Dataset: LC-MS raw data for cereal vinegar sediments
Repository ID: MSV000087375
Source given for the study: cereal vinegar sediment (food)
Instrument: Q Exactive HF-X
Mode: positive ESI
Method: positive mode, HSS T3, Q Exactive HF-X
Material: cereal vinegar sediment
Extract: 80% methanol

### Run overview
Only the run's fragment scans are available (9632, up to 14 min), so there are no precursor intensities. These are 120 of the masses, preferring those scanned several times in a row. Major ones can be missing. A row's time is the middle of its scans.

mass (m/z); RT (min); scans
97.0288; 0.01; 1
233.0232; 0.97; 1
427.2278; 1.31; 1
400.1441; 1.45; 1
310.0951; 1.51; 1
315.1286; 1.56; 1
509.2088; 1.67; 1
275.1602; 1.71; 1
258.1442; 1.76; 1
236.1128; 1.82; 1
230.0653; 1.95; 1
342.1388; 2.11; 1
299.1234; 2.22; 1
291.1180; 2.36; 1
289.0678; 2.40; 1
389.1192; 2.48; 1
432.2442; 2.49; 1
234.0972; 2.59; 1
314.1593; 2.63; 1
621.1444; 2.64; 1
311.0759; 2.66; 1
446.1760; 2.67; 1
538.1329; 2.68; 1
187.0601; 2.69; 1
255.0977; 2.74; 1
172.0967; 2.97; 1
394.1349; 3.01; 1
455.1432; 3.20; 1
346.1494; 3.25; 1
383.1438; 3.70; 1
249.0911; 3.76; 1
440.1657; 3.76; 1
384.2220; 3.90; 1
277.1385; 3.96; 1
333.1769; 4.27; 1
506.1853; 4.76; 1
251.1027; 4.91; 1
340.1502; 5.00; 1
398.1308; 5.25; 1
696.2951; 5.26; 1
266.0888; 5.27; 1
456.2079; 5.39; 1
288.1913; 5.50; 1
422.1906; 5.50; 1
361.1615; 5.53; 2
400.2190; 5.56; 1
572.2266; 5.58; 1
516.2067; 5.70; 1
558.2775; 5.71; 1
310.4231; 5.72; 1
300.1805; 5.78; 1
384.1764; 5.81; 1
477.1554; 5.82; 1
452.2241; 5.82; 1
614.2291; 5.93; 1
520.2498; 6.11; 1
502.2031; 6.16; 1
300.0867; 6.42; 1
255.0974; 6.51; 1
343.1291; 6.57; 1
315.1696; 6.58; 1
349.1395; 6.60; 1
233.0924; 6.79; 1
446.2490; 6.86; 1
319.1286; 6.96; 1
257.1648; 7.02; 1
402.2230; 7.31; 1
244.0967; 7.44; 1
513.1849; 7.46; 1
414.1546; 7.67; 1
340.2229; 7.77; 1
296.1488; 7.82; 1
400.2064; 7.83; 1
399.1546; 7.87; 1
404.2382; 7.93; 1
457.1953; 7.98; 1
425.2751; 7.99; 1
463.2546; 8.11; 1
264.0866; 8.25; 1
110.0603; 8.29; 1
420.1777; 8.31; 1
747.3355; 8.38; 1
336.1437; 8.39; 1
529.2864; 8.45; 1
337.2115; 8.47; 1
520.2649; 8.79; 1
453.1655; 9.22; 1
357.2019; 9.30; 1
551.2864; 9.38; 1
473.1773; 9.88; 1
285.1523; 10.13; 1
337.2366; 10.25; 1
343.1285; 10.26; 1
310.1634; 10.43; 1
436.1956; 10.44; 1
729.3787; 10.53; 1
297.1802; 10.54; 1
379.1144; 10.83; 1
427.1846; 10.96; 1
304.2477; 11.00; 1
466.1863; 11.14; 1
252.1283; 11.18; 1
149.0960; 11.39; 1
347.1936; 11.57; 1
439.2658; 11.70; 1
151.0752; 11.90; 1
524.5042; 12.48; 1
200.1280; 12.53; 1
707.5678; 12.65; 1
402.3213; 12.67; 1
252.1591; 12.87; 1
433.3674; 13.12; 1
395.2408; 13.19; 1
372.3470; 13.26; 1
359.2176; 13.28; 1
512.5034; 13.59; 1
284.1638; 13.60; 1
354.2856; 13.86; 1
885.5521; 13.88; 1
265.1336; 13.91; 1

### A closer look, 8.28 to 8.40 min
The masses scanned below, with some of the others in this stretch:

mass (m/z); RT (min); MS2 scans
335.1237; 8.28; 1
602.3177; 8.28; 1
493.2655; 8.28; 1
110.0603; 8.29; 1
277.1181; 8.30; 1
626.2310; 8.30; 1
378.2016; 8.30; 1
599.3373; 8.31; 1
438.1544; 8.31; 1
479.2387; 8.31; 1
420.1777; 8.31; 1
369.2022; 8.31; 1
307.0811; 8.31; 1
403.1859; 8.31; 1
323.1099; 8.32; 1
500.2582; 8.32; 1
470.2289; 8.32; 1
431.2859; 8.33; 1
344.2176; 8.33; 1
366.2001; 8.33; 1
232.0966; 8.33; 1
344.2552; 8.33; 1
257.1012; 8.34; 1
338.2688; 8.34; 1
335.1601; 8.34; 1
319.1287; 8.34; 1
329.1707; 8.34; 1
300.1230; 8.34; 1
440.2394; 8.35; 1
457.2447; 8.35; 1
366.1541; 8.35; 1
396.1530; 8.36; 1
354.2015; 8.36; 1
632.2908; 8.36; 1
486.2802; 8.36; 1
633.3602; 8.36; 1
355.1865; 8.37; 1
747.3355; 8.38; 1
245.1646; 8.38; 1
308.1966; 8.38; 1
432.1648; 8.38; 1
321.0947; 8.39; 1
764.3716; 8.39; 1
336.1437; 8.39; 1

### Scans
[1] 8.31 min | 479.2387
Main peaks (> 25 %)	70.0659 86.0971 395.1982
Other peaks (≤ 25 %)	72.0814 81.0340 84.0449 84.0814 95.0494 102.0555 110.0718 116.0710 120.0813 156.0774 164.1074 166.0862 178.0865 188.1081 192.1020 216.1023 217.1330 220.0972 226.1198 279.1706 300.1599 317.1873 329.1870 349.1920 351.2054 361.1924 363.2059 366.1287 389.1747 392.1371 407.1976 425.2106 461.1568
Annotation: Small ions: 156.0774 C6H10N3O2+, 120.0813 C8H10N+, 116.0710 C5H10NO2+, 110.0718 C5H8N3+, 102.0555 C4H8NO2+, 95.0494 C6H7O+, 86.0971 C5H12N+, 84.0814 C5H10N+, 84.0449 C4H6NO+, 81.0340 C5H5O+, 72.0814 C4H10N+, 70.0659 C4H8N+. Possible markers: 86.0971 (leucine or isoleucine immonium), 70.0659 (proline immonium).

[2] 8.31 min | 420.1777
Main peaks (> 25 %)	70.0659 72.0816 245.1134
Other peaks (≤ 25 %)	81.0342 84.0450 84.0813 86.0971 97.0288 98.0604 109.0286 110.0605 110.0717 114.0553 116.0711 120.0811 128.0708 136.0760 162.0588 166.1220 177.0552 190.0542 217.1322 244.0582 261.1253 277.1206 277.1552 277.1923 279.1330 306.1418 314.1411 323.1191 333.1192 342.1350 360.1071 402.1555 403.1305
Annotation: Small ions: 128.0708 C6H10NO2+, 120.0811 C8H10N+, 116.0711 C5H10NO2+, 110.0717 C5H8N3+, 110.0605 C6H8NO+, 98.0604 C5H8NO+, 86.0971 C5H12N+, 81.0342 C5H5O+, 72.0816 C4H10N+, 70.0659 C4H8N+. Possible markers: 86.0971 (leucine or isoleucine immonium), 70.0659 (proline immonium).

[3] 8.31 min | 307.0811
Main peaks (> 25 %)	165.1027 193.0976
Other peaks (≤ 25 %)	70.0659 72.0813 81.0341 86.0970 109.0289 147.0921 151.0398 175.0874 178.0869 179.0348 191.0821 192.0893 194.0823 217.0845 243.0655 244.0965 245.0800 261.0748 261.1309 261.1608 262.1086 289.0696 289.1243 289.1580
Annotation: Ion formula probably C15H15O7+.

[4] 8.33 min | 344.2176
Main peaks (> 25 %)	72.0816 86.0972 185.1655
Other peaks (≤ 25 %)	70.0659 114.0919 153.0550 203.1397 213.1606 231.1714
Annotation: C16H30N3O5+; most likely C16H29N3O5 as [M+H]+. No structure assigned. Likely class: Carboxylic acids and derivatives.
Peak formulas, by exact mass: 231.1714: C11H23N2O3+ (C5H7NO2 lost); 213.1606: C11H21N2O2+ (C5H9NO3 lost); 203.1397: C9H19N2O3+ (C7H11NO2 lost); 185.1655: C10H21N2O+ (C6H9NO4 lost); 153.0550: C8H9O3+ (C8H21N3O2 lost); 114.0919: C6H12NO+; 86.0972: C5H12N+; 72.0816: C4H10N+; 70.0659: C4H8N+

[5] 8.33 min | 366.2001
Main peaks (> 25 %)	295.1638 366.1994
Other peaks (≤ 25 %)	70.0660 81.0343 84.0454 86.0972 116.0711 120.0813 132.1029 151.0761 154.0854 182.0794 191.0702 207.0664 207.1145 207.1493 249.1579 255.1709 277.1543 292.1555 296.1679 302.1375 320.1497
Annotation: Appears at about the same time as scan 4, and together they fit one molecule, C16H29N3O5, as [M+H]+ there and [M+Na]+ here. So this ion is probably C16H29N3NaO5+.
Peak formulas, by exact mass: 366.1994: C16H29N3NaO5+ (precursor); 295.1638: C13H24N2NaO4+ (C3H5NO lost); 292.1555: C16H22NO4+; 277.1543: C13H22N2NaO3+ (C3H7NO2 lost); 255.1709: C13H23N2O3+ (C3H6NNaO2 lost); 249.1579: C12H22N2NaO2+ (C4H7NO3 lost); 207.1493: C12H19N2O+ (C4H10NNaO4 lost); 182.0794: C7H13NNaO3+ (C9H16N2O2 lost); 154.0854: C6H13NNaO2+; 151.0761: C9H11O2+; 132.1029: C6H14NO2+; 120.0813: C8H10N+; 116.0711: C5H10NO2+; 86.0972: C5H12N+; 84.0454: C4H6NO+; 81.0343: C5H5O+; 70.0660: C4H8N+

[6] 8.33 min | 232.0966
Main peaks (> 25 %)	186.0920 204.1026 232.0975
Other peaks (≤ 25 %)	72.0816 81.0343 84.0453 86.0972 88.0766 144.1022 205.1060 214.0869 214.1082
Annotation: Composition C13H14NO3+; not identified further.
Peak formulas, by exact mass: 232.0975: C13H14NO3+ (precursor); 214.0869: C13H12NO2+ (H2O lost); 204.1026: C12H14NO2+ (CO lost); 186.0920: C12H12NO+ (CH2O2 lost); 84.0453: C4H6NO+ (C9H8O2 lost); 81.0343: C5H5O+ (C8H9NO2 lost)

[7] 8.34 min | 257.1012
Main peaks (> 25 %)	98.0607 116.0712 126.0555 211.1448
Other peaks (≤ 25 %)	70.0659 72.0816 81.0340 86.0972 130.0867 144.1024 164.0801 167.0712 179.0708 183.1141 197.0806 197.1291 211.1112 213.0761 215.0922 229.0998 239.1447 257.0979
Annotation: Precursor loses C2H2O to 215.0922. Small ions: 167.0712 C9H11O3+, 126.0555 C6H8NO2+, 116.0712 C5H10NO2+, 98.0607 C5H8NO+, 86.0972 C5H12N+, 81.0340 C5H5O+, 72.0816 C4H10N+, 70.0659 C4H8N+. Possible markers: 86.0972 (leucine or isoleucine immonium), 70.0659 (proline immonium).

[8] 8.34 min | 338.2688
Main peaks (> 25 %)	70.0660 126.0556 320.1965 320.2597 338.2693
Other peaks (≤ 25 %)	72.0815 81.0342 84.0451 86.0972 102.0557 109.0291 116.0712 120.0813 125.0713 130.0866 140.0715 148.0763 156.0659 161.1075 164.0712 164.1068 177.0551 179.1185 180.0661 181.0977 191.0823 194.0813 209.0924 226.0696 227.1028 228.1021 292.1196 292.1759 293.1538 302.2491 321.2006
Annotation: Composition C20H36NO3+; not identified further.
Peak formulas, by exact mass: 338.2693: C20H36NO3+ (precursor); 320.2597: C20H34NO2+ (H2O lost); 302.2491: C20H32NO+ (2 H2O lost); 164.1068: C10H14NO+ (C10H22O2 lost); 164.0712: C9H10NO2+; 156.0659: C7H10NO3+ (C13H26 lost); 148.0763: C9H10NO+; 140.0715: C7H10NO2+ (C13H26O lost); 130.0866: C6H12NO2+; 126.0556: C6H8NO2+; 120.0813: C8H10N+; 116.0712: C5H10NO2+; 109.0291: C6H5O2+; 102.0557: C4H8NO2+; 86.0972: C5H12N+; 84.0451: C4H6NO+; 81.0342: C5H5O+; 72.0815: C4H10N+; 70.0660: C4H8N+

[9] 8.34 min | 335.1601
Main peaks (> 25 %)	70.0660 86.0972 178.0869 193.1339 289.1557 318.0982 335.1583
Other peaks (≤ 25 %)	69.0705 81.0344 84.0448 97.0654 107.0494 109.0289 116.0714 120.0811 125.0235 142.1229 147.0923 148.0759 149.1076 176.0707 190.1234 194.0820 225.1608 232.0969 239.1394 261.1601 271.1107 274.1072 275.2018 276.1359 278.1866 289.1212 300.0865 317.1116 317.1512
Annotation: Ion formula probably C17H23N2O5+.
Peak formulas, by exact mass: 335.1583: C17H23N2O5+ (precursor); 317.1512: C17H21N2O4+ (H2O lost); 289.1557: C16H21N2O3+ (CH2O2 lost); 276.1359: C16H20O4+•; 261.1601: C15H21N2O2+ (C2H2O3 lost); 239.1394: C12H19N2O3+ (C5H4O2 lost); 232.0969: C13H14NO3+ (C4H9NO2 lost); 194.0820: C10H12NO3+ (C7H11NO2 lost); 193.1339: C11H17N2O+ (C6H6O4 lost); 190.1234: C12H16NO+ (C5H7NO4 lost); 178.0869: C10H12NO2+ (C7H11NO3 lost); 176.0707: C10H10NO2+ (C7H13NO3 lost); 149.1076: C9H13N2+ (C8H10O5 lost); 148.0759: C9H10NO+ (C8H13NO4 lost); 147.0923: C9H11N2+ (C8H12O5 lost); 142.1229: C8H16NO+ (C9H7NO4 lost); 125.0235: C6H5O3+; 120.0811: C8H10N+; 116.0714: C5H10NO2+; 109.0289: C6H5O2+; 107.0494: C7H7O+; 97.0654: C6H9O+; 86.0972: C5H12N+; 84.0448: C4H6NO+; 81.0344: C5H5O+; 70.0660: C4H8N+; 69.0705: C5H9+

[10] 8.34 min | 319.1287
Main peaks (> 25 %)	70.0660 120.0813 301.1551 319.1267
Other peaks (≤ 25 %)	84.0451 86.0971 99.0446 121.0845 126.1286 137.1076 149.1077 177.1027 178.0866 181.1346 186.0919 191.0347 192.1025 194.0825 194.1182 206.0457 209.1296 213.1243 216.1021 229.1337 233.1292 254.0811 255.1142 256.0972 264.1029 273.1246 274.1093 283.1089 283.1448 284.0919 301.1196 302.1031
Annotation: C16H19N2O5+; most likely C16H18N2O5 as [M+H]+. No structure assigned.
Peak formulas, by exact mass: 319.1267: C16H19N2O5+ (precursor); 302.1031: C16H16NO5+ (NH3 lost); 301.1196: C16H17N2O4+ (H2O lost); 283.1089: C16H15N2O3+ (2 H2O lost); 274.1093: C15H16NO4+ (CH3NO lost); 273.1246: C15H17N2O3+ (CH2O2 lost); 256.0972: C15H14NO3+ (CH5NO2 lost); 255.1142: C15H15N2O2+ (CH2O2 + H2O lost); 233.1292: C13H17N2O2+ (C3H2O3 lost); 229.1337: C14H17N2O+ (C2H2O4 lost); 216.1021: C13H14NO2+ (C3H5NO3 lost); 206.0457: C10H8NO4+ (C6H11NO lost); 194.1182: C11H16NO2+ (C5H3NO3 lost); 194.0825: C10H12NO3+ (C6H7NO2 lost); 192.1025: C11H14NO2+ (C5H5NO3 lost); 191.0347: C10H7O4+ (C6H12N2O lost); 186.0919: C12H12NO+ (C4H7NO4 lost); 178.0866: C10H12NO2+ (C6H7NO3 lost); 177.1027: C10H13N2O+ (C6H6O4 lost); 149.1077: C9H13N2+ (C7H6O5 lost); 137.1076: C8H13N2+ (C8H6O5 lost); 120.0813: C8H10N+ (C8H9NO5 lost); 99.0446: C5H7O2+; 86.0971: C5H12N+; 84.0451: C4H6NO+; 70.0660: C4H8N+

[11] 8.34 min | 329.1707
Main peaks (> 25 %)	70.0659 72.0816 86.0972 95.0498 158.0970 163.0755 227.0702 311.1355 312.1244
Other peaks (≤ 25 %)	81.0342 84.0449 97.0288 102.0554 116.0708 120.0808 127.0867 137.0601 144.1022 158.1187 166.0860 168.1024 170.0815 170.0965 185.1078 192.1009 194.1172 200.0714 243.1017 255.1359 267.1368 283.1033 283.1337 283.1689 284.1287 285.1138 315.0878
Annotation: Composition C15H25N2O6+; not identified further. This ion alone may not settle the call.
Peak formulas, by exact mass: 255.1359: C12H19N2O4+ (C3H6O2 lost); 200.0714: C12H10NO2+; 185.1078: C12H13N2+; 170.0965: C12H12N+; 170.0815: C8H12NO3+ (C7H13NO3 lost); 168.1024: C9H14NO2+ (C6H11NO4 lost); 163.0755: C10H11O2+ (C5H14N2O4 lost); 158.1187: C8H16NO2+ (C7H9NO4 lost); 158.0970: C11H12N+; 144.1022: C7H14NO2+ (C8H11NO4 lost); 137.0601: C8H9O2+ (C7H16N2O4 lost); 127.0867: C6H11N2O+; 120.0808: C8H10N+; 116.0708: C5H10NO2+; 102.0554: C4H8NO2+; 97.0288: C5H5O2+; 95.0498: C6H7O+; 86.0972: C5H12N+; 84.0449: C4H6NO+; 81.0342: C5H5O+; 72.0816: C4H10N+; 70.0659: C4H8N+

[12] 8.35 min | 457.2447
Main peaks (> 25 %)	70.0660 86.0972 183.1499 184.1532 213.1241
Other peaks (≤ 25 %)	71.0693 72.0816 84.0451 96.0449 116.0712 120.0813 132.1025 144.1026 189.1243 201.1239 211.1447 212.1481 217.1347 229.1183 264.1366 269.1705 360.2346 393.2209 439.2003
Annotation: C24H33N4O5+; most likely C24H32N4O5 as [M+H]+. No structure assigned. Likely class: Polypeptides.
Ranked candidates for C24H32N4O5 [M+H]+: O=C(NC(Cc1ccccc1)C(=O)N1CCCC1C(=O)N1CCCC1C(=O)O)C1CCCN1 (in silico) 0.11; NC(Cc1ccccc1)C(=O)N1CCCC1C(=O)N1CCCC1C(=O)N1CCCC1C(=O)O (in silico) 0.06; not listed 0.83
Peak formulas, by exact mass: 229.1183: C10H17N2O4+; 217.1347: C13H17N2O+; 213.1241: C10H17N2O3+; 211.1447: C11H19N2O2+; 201.1239: C9H17N2O3+; 189.1243: C8H17N2O3+; 183.1499: C10H19N2O+; 144.1026: C7H14NO2+; 132.1025: C6H14NO2+; 120.0813: C8H10N+; 116.0712: C5H10NO2+; 96.0449: C5H6NO+; 86.0972: C5H12N+; 84.0451: C4H6NO+; 72.0816: C4H10N+; 70.0660: C4H8N+

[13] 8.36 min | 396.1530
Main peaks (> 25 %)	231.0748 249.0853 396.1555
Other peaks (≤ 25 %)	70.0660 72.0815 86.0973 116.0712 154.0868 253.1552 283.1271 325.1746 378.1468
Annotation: Ion formula probably C19H23N3NaO5+.
Peak formulas, by exact mass: 396.1555: C19H23N3NaO5+ (precursor); 253.1552: C13H21N2O3+ (C6H2NNaO2 lost); 249.0853: C10H14N2NaO4+ (C9H9NO lost); 231.0748: C10H12N2NaO3+ (C9H11NO2 lost); 154.0868: C8H12NO2+; 116.0712: C5H10NO2+; 86.0973: C5H12N+; 72.0815: C4H10N+; 70.0660: C4H8N+

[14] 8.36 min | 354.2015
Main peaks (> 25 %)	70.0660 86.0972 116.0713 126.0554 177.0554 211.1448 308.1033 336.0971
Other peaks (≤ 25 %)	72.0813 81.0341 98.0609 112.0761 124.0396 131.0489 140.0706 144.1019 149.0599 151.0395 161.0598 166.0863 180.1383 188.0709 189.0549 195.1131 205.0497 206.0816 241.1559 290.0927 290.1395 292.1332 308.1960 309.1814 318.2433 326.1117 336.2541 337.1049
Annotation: Small ions: 126.0554 C6H8NO2+, 124.0396 C6H6NO2+, 116.0713 C5H10NO2+, 112.0761 C6H10NO+, 98.0609 C5H8NO+, 86.0972 C5H12N+, 81.0341 C5H5O+, 72.0813 C4H10N+, 70.0660 C4H8N+. Possible markers: 86.0972 (leucine or isoleucine immonium), 70.0660 (proline immonium).

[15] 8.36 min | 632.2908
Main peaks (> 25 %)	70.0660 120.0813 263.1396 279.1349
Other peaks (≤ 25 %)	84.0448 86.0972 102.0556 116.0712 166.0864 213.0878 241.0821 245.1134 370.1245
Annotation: Small ions: 120.0813 C8H10N+, 116.0712 C5H10NO2+, 102.0556 C4H8NO2+, 86.0972 C5H12N+, 70.0660 C4H8N+. Possible markers: 120.0813 (phenylalanine immonium), 86.0972 (leucine or isoleucine immonium), 70.0660 (proline immonium).

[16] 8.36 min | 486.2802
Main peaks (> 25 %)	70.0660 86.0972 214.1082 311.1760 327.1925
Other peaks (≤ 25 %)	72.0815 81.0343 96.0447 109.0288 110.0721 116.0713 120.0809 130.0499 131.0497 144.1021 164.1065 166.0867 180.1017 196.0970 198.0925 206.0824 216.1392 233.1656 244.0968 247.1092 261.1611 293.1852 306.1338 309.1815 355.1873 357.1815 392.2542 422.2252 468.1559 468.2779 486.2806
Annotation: C23H40N3O8+; most likely C23H39N3O8 as [M+H]+. No structure assigned. Likely class: Carboxylic acids and derivatives.
Peak formulas, by exact mass: 486.2806: C23H40N3O8+ (precursor); 357.1815: C20H25N2O4+; 355.1873: C17H27N2O6+ (C6H13NO2 lost); 327.1925: C16H27N2O5+ (C7H13NO3 lost); 309.1815: C16H25N2O4+ (C7H15NO4 lost); 261.1611: C15H21N2O2+; 247.1092: C13H15N2O3+; 233.1656: C14H21N2O+; 216.1392: C14H18NO+; 214.1082: C10H16NO4+; 206.0824: C11H12NO3+; 198.0925: C13H12NO+; 196.0970: C10H14NO3+; 166.0867: C9H12NO2+; 144.1021: C7H14NO2+; 131.0497: C9H7O+; 130.0499: C5H8NO3+; 120.0809: C8H10N+; 116.0713: C5H10NO2+; 110.0721: C5H8N3+; 109.0288: C6H5O2+; 96.0447: C5H6NO+; 86.0972: C5H12N+; 81.0343: C5H5O+; 72.0815: C4H10N+; 70.0660: C4H8N+

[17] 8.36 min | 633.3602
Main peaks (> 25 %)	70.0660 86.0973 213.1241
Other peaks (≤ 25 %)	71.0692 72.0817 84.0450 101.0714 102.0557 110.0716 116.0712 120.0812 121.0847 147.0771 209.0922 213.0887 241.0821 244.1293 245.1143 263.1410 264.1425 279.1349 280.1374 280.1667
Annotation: Ion formula probably C31H49N6O8+. The call may need more than this one scan.
Peak formulas, by exact mass: 280.1667: C14H22N3O3+; 279.1349: C14H19N2O4+; 263.1410: C14H19N2O3+; 245.1143: C10H17N2O5+; 241.0821: C10H13N2O5+; 213.1241: C10H17N2O3+; 209.0922: C10H13N2O3+; 147.0771: C5H11N2O3+; 120.0812: C8H10N+; 116.0712: C5H10NO2+; 110.0716: C5H8N3+; 102.0557: C4H8NO2+; 101.0714: C4H9N2O+; 86.0973: C5H12N+; 84.0450: C4H6NO+; 72.0817: C4H10N+; 70.0660: C4H8N+

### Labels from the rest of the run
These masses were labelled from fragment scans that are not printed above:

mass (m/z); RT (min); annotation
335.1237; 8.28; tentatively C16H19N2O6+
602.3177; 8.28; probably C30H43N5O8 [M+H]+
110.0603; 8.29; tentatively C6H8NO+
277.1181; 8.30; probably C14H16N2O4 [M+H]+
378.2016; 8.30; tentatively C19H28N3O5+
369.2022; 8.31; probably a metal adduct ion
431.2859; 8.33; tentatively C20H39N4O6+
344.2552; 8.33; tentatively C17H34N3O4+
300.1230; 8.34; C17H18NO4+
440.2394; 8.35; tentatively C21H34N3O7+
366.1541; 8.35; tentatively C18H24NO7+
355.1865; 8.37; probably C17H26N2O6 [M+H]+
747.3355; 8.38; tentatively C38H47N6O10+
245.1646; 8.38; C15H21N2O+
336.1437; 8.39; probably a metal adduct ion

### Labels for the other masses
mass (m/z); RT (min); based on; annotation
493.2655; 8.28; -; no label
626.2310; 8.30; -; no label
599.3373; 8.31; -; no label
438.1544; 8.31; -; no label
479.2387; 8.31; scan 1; no label
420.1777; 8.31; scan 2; no label
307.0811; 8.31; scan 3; tentatively C15H15O7+
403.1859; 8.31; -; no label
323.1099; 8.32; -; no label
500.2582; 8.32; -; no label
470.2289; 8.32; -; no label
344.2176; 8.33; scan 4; probably C16H29N3O5 [M+H]+
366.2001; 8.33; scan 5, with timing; probably [M+Na]+ of the molecule that gives 344.2176 (C16H29N3O5)
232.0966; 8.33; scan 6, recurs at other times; C13H14NO3+ (perhaps background, or a peak's tail)
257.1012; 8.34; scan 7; no label
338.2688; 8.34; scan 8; C20H36NO3+
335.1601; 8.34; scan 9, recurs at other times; tentatively C17H23N2O5+ (perhaps background, or a peak's tail)
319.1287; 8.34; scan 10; probably C16H18N2O5 [M+H]+
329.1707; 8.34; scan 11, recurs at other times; probably C15H25N2O6+ (perhaps background, or a peak's tail)
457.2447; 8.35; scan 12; probably C24H32N4O5 [M+H]+
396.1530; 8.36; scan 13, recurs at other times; tentatively C19H23N3NaO5+ (perhaps background, or a peak's tail)
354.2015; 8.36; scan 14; no label
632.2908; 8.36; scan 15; no label
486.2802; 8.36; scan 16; probably C23H39N3O8 [M+H]+
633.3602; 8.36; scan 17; tentatively C31H49N6O8+
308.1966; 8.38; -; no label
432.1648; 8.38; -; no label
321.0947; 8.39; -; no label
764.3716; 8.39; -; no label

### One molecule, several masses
- At 8.33 min, 2 masses probably come from one molecule, C16H29N3O5: 344.2176 [M+H]+ and 366.2001 [M+Na]+.